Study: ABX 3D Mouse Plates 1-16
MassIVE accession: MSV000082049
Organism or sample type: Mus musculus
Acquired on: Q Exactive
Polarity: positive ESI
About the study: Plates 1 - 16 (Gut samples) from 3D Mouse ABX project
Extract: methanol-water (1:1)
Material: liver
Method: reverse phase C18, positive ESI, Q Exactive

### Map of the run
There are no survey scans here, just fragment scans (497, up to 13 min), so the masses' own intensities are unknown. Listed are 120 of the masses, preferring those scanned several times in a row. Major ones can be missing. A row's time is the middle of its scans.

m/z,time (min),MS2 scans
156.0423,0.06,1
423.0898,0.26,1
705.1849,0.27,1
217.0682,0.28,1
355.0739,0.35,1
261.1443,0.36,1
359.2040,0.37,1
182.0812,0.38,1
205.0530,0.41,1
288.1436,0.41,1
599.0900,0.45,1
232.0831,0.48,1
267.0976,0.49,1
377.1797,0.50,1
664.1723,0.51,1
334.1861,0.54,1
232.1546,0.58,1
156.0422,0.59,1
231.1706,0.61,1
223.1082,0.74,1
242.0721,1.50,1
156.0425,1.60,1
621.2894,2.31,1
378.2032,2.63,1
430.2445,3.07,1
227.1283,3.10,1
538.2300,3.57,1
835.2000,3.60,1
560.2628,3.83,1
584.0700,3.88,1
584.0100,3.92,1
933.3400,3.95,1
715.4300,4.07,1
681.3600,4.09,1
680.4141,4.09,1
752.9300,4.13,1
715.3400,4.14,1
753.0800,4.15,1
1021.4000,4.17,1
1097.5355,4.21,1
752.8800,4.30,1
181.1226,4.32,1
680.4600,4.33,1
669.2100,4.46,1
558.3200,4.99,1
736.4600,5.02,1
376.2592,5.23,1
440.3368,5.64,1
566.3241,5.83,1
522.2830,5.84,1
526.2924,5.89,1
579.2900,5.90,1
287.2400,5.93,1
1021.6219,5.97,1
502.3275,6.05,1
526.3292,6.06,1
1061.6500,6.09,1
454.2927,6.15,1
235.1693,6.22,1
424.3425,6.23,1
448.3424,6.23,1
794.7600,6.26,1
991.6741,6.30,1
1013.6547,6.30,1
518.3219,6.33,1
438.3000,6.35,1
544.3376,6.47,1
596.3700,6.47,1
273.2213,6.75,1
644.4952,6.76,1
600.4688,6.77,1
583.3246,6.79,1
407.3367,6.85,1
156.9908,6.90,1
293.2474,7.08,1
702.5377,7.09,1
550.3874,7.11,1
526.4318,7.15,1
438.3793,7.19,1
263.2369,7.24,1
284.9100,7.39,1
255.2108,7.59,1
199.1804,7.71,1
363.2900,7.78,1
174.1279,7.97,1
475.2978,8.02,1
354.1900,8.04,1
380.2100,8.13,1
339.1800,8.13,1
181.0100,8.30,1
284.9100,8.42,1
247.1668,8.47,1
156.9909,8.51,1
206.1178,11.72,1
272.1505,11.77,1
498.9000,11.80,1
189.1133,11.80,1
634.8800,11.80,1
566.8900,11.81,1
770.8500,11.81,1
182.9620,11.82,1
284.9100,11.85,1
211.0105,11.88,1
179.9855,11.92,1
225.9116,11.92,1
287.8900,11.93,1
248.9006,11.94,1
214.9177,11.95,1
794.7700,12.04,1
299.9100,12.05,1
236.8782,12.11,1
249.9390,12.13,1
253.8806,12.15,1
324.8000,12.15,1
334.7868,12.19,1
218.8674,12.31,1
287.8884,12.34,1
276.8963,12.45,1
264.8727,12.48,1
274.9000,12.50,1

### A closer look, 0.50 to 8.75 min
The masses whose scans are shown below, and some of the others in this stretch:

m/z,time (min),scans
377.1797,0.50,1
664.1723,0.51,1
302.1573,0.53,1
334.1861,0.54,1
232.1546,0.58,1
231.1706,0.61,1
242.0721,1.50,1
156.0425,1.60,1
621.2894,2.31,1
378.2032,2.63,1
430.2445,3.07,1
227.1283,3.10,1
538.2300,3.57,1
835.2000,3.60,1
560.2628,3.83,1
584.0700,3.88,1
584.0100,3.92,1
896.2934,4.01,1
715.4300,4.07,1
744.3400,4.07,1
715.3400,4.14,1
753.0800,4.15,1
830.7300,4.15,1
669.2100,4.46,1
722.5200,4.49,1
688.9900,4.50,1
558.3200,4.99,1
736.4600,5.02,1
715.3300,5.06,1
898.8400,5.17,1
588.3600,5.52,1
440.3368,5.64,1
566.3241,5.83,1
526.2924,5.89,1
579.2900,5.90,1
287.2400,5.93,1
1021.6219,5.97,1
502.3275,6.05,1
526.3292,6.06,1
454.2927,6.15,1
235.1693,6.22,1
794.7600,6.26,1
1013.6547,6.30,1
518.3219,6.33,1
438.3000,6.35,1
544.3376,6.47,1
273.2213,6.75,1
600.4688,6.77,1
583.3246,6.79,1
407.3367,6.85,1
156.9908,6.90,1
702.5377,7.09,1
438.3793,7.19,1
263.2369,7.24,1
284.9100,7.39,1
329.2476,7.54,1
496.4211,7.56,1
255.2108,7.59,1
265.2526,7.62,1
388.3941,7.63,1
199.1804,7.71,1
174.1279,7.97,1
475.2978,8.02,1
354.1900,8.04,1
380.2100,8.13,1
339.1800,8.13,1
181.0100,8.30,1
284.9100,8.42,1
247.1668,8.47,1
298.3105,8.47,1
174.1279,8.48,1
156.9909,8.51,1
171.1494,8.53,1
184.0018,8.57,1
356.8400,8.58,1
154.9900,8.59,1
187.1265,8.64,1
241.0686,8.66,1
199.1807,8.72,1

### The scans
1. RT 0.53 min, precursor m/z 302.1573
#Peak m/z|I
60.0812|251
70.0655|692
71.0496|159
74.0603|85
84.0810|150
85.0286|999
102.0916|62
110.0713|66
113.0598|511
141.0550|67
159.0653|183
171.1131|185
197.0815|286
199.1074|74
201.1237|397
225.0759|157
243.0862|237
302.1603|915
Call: Fragments: 243.0862 C11H15O6+, 197.0815 C10H13O4+, 113.0598 C6H9O2+, 85.0286 C4H5O2+, 70.0655 C4H8N+, 60.0812 C3H10N+. Likely formula C14H23NO6 ([M+H]+, ion C14H24NO6+).

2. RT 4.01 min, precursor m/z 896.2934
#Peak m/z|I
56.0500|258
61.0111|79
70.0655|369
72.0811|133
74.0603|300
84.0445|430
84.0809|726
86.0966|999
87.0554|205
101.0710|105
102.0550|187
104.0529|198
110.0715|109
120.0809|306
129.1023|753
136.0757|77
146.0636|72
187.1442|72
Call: Low-mass fragments fit 129.1023 C6H13N2O+, 86.0966 C5H12N+, 84.0809 C5H10N+, 84.0445 C4H6NO+, 70.0655 C4H8N+. No confident formula. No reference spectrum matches.

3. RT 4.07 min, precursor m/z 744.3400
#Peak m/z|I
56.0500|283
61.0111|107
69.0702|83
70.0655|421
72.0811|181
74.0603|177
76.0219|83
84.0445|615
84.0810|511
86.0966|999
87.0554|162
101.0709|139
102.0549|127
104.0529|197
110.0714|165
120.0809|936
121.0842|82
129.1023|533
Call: Low-mass fragments fit 129.1023 C6H13N2O+, 120.0809 C8H10N+, 86.0966 C5H12N+, 84.0810 C5H10N+, 84.0445 C4H6NO+. No confident formula. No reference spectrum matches.

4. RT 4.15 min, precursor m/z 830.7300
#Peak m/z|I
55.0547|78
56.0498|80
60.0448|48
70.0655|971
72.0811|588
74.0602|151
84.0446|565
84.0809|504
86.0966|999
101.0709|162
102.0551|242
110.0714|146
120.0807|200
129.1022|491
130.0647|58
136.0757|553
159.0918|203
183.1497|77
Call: Low-mass fragments fit 136.0757 C8H10NO+, 86.0966 C5H12N+, 84.0446 C4H6NO+, 72.0811 C4H10N+, 70.0655 C4H8N+. No confident formula. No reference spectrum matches.

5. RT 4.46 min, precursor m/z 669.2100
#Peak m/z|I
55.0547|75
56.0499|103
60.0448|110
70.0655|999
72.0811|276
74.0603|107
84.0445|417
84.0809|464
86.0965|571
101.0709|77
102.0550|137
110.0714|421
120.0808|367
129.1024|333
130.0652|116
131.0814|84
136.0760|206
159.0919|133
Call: Low-mass fragments fit 110.0714 C5H8N3+, 86.0965 C5H12N+, 84.0809 C5H10N+, 84.0445 C4H6NO+, 70.0655 C4H8N+. Ranked ion formulas (unconfirmed): C24H37N4O18+ 0.38. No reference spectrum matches.

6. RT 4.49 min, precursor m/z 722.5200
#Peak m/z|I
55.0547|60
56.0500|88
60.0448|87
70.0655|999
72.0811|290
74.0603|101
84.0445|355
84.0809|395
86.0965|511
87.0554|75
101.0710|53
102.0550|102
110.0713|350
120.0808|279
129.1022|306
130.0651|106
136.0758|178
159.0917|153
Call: Low-mass fragments fit 110.0713 C5H8N3+, 86.0965 C5H12N+, 84.0809 C5H10N+, 84.0445 C4H6NO+, 70.0655 C4H8N+. No confident formula. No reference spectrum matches.

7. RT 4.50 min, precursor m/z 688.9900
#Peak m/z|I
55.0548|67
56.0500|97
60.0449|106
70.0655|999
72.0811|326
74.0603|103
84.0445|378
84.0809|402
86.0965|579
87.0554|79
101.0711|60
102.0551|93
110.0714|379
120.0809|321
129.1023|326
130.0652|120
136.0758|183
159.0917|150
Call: Low-mass fragments fit 110.0714 C5H8N3+, 86.0965 C5H12N+, 84.0809 C5H10N+, 84.0445 C4H6NO+, 70.0655 C4H8N+. No confident formula. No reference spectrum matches.

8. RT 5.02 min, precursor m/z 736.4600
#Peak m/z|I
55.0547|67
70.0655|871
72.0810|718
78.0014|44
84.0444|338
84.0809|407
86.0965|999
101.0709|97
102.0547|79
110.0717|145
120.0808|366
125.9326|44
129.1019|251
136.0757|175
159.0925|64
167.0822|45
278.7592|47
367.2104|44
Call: Low-mass fragments fit 120.0808 C8H10N+, 86.0965 C5H12N+, 84.0809 C5H10N+, 72.0810 C4H10N+, 70.0655 C4H8N+. No confident formula. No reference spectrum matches.

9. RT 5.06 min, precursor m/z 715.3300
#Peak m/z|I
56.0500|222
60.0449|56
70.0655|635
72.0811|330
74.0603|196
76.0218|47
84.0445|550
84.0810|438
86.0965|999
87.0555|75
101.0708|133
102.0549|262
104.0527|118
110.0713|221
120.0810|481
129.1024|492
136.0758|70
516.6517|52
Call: Low-mass fragments fit 129.1024 C6H13N2O+, 120.0810 C8H10N+, 86.0965 C5H12N+, 84.0445 C4H6NO+, 70.0655 C4H8N+. No confident formula. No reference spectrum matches.

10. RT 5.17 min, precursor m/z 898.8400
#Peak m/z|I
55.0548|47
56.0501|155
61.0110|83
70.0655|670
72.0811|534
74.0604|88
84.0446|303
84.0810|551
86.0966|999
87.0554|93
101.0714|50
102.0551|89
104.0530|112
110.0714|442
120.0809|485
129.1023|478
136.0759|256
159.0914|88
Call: Low-mass fragments fit 120.0809 C8H10N+, 86.0966 C5H12N+, 84.0810 C5H10N+, 72.0811 C4H10N+, 70.0655 C4H8N+. No confident formula. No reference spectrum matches.

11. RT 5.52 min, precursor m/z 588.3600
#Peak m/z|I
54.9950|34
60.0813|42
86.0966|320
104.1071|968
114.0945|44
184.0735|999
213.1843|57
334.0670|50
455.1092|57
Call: Low-mass fragments fit 104.1071 C5H14NO+, 86.0966 C5H12N+. No confident formula. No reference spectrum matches.

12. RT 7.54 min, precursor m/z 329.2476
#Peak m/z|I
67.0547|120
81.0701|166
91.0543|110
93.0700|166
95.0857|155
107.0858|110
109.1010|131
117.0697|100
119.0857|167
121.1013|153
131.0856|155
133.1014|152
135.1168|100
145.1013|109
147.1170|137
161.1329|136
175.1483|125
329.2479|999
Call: Peaks explained: 119.0857 C9H11+, 93.0700 C7H9+. Composition C22H33O2+; not identified further.

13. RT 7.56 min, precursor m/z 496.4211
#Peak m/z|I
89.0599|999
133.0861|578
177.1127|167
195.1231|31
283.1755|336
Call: Likely formula C26H54O7 ([M+NH4]+, ion C26H58NO7+).

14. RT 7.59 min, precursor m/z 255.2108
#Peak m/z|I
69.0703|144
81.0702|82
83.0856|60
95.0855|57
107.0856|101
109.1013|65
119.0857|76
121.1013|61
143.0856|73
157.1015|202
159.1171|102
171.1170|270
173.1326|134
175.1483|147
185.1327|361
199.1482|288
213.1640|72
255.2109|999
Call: Assigned product ions: 199.1482 C15H19+, 185.1327 C14H17+. Composition C19H27+; not identified further.

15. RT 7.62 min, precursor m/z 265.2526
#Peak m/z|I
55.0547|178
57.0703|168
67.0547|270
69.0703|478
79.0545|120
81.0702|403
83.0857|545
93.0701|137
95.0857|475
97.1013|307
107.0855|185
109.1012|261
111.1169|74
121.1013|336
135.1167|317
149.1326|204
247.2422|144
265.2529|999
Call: Fragment formulas: 83.0857 C6H11+, 69.0703 C5H9+. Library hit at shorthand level: FA 18:1 | C18H34O2 | [M+H-H2O]+. (fatty acid)

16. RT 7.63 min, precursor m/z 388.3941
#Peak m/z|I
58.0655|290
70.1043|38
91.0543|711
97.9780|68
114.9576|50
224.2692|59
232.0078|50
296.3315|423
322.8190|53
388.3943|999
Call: Assigned product ions: 296.3315 C20H42N+, 91.0543 C7H7+. [M]+ of C27H50N: N-Benzyldimethylstearyl ammonium, CCCCCCCCCCCCCCCCCC[N+](C)(C)Cc1ccccc1, or an isomer much like it. Likely class: Benzene and substituted derivatives.

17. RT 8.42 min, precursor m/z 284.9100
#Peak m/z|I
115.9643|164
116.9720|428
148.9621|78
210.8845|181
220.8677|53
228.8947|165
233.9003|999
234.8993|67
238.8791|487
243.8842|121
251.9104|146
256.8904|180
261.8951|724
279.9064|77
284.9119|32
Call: Reads as inorganic or metal-containing ion.

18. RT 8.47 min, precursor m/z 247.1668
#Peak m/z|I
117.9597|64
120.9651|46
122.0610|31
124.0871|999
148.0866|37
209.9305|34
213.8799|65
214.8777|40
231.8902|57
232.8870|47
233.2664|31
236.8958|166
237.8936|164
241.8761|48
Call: Composition C12H19N6+; not identified further.

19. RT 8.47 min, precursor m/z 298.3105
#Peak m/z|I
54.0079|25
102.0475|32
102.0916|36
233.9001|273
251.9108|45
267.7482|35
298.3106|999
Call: Composition C19H40NO+; not identified further. This scan alone may not settle the call.

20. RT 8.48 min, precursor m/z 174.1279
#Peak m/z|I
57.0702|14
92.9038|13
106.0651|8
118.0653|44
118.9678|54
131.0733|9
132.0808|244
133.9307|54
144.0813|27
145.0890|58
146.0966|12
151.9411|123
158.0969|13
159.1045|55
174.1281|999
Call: Precursor loses C3H6 to 132.0808, C4H8 to 118.0653. Fragments: 158.0969 C11H12N+, 146.0966 C10H12N+, 144.0813 C10H10N+, 132.0808 C9H10N+, 118.0653 C8H8N+, 57.0702 C4H9+. [M+H]+ of C12H15N; probably 2,2,4-Trimethyl-1,2-dihydroquinoline, CC1=CC(C)(C)Nc2ccccc21 or a near isomer. Likely class: Quinolines and derivatives.
Candidates for C12H15N [M+H]+, with the chance of each: 2,2,4-Trimethyl-1,2-dihydroquinoline, CC1=CC(C)(C)Nc2ccccc21 (42%); not listed (58%)

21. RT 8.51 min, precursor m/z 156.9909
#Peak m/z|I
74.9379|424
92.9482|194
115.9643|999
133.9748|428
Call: Reads as inorganic or metal-containing ion.

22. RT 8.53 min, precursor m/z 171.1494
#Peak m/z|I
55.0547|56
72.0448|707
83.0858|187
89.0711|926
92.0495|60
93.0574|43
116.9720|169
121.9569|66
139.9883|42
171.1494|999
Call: Tentatively 3-Cyclohexyl-1,1-dimethylurea, CN(C)C(=O)NC1CCCCC1 (C9H18N2O, [M+H]+).
Candidates for C9H18N2O [M+H]+, with the chance of each: 3-Cyclohexyl-1,1-dimethylurea, CN(C)C(=O)NC1CCCCC1 (58%); not listed (42%)

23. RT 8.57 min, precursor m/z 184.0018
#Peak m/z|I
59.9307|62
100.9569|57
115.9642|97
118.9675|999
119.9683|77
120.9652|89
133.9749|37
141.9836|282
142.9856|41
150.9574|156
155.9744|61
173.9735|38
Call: Reads as inorganic or metal-containing ion.

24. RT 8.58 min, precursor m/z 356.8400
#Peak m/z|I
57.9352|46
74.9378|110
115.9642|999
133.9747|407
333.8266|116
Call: Reads as inorganic or metal-containing ion.

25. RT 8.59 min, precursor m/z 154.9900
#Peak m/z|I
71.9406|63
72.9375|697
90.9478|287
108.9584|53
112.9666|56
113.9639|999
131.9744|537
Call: Reads as inorganic or metal-containing ion.

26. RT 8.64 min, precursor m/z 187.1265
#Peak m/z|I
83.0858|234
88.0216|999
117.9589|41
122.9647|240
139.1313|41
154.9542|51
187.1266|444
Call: Fragments: 88.0216 C3H6NS+, 83.0858 C6H11+. Tentatively 3-cyclohexyl-1,1-dimethylthiourea, CN(C)C(=S)NC1CCCCC1 (C9H18N2S, [M+H]+).
Candidates for C9H18N2S [M+H]+, with the chance of each: 3-cyclohexyl-1,1-dimethylthiourea, CN(C)C(=S)NC1CCCCC1 (62%); not listed (38%)

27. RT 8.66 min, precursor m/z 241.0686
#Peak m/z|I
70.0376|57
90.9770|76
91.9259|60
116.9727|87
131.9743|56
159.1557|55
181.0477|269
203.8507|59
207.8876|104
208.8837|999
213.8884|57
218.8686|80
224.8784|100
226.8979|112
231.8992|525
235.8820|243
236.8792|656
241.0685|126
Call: Reads as inorganic or metal-containing ion.

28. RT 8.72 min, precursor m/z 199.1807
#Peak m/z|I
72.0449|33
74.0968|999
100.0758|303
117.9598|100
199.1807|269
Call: Likely formula C11H22N2O ([M+H]+, ion C11H23N2O+). Likely class: Organic carbonic acids and derivatives.
Candidates for C11H22N2O [M+H]+, with the chance of each: 3-cyclohexyl-1,1-diethylurea, CCN(CC)C(=O)NC1CCCCC1 (20%); not listed (80%)

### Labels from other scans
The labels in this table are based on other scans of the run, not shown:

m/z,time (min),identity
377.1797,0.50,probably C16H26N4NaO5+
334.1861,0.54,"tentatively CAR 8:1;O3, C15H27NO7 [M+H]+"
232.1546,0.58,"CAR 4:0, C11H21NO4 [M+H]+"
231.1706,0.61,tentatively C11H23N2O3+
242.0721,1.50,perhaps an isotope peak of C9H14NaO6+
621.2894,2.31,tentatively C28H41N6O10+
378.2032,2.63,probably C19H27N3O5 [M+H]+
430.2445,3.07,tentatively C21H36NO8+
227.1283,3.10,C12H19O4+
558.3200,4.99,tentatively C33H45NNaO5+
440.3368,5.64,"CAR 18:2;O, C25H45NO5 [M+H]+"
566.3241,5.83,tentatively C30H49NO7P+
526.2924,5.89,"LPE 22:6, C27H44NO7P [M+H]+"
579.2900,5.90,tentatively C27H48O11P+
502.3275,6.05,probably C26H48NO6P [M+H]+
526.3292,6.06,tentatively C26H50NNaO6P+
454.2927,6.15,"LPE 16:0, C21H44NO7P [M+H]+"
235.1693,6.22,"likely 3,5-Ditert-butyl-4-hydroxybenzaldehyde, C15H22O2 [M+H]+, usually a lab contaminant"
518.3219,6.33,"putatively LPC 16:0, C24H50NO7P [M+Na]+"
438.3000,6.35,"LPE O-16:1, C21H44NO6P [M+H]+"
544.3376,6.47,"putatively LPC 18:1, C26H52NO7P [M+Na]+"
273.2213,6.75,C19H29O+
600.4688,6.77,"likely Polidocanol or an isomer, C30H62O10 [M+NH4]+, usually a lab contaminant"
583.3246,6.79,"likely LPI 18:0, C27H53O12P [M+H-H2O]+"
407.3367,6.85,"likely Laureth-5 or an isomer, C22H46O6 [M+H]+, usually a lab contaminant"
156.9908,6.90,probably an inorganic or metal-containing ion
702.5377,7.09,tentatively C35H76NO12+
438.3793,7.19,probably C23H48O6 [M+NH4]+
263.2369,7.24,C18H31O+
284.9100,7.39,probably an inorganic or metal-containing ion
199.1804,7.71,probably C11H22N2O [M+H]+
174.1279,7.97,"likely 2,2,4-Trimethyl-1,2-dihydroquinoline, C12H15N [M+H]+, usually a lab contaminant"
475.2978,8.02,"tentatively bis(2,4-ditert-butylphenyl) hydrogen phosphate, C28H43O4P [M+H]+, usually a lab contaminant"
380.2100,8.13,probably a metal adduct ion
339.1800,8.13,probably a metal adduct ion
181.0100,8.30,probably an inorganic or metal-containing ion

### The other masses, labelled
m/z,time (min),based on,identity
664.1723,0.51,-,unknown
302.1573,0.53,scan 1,probably C14H23NO6 [M+H]+
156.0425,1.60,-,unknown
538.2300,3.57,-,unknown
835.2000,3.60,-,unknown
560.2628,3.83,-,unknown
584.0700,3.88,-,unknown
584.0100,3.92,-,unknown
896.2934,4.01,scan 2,unknown
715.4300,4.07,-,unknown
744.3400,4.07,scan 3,unknown
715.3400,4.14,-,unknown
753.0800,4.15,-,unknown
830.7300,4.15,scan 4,unknown
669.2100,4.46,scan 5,unknown
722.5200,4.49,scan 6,unknown
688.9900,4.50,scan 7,unknown
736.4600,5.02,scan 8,unknown
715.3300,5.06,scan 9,unknown
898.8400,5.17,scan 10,unknown
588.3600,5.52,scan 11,unknown
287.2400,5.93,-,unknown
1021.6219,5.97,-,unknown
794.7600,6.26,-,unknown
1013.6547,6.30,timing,probably [2M+Na]+ of the molecule that gives 518.3219 (putatively LPC 16:0)
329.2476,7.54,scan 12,C22H33O2+
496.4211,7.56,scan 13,probably C26H54O7 [M+NH4]+
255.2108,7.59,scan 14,C19H27+
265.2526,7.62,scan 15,"putatively FA 18:1, C18H34O2 [M+H-H2O]+"
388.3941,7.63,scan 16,"N-Benzyldimethylstearyl ammonium or an isomer, C27H50N [M]+, usually a lab contaminant"
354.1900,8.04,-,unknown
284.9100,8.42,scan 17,probably an inorganic or metal-containing ion
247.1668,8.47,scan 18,C12H19N6+
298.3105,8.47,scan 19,probably C19H40NO+
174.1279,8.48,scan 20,"likely 2,2,4-Trimethyl-1,2-dihydroquinoline or an isomer, C12H15N [M+H]+, usually a lab contaminant"
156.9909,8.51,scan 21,probably an inorganic or metal-containing ion
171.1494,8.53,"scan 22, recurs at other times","tentatively 3-Cyclohexyl-1,1-dimethylurea, C9H18N2O [M+H]+ (perhaps background, or a peak's tail)"
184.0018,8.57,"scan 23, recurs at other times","probably an inorganic or metal-containing ion (perhaps background, or a peak's tail)"
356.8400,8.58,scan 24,probably an inorganic or metal-containing ion
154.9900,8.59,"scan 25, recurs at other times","probably an inorganic or metal-containing ion (perhaps background, or a peak's tail)"
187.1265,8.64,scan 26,"tentatively 3-cyclohexyl-1,1-dimethylthiourea, C9H18N2S [M+H]+"
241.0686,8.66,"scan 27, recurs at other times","probably an inorganic or metal-containing ion (perhaps background, or a peak's tail)"
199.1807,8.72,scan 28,probably C11H22N2O [M+H]+

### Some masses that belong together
- At 6.33 min, 2 masses probably come from one molecule, putatively LPC 16:0 (C24H50NO7P): 518.3219 [M+Na]+ and 1013.6547 [2M+Na]+.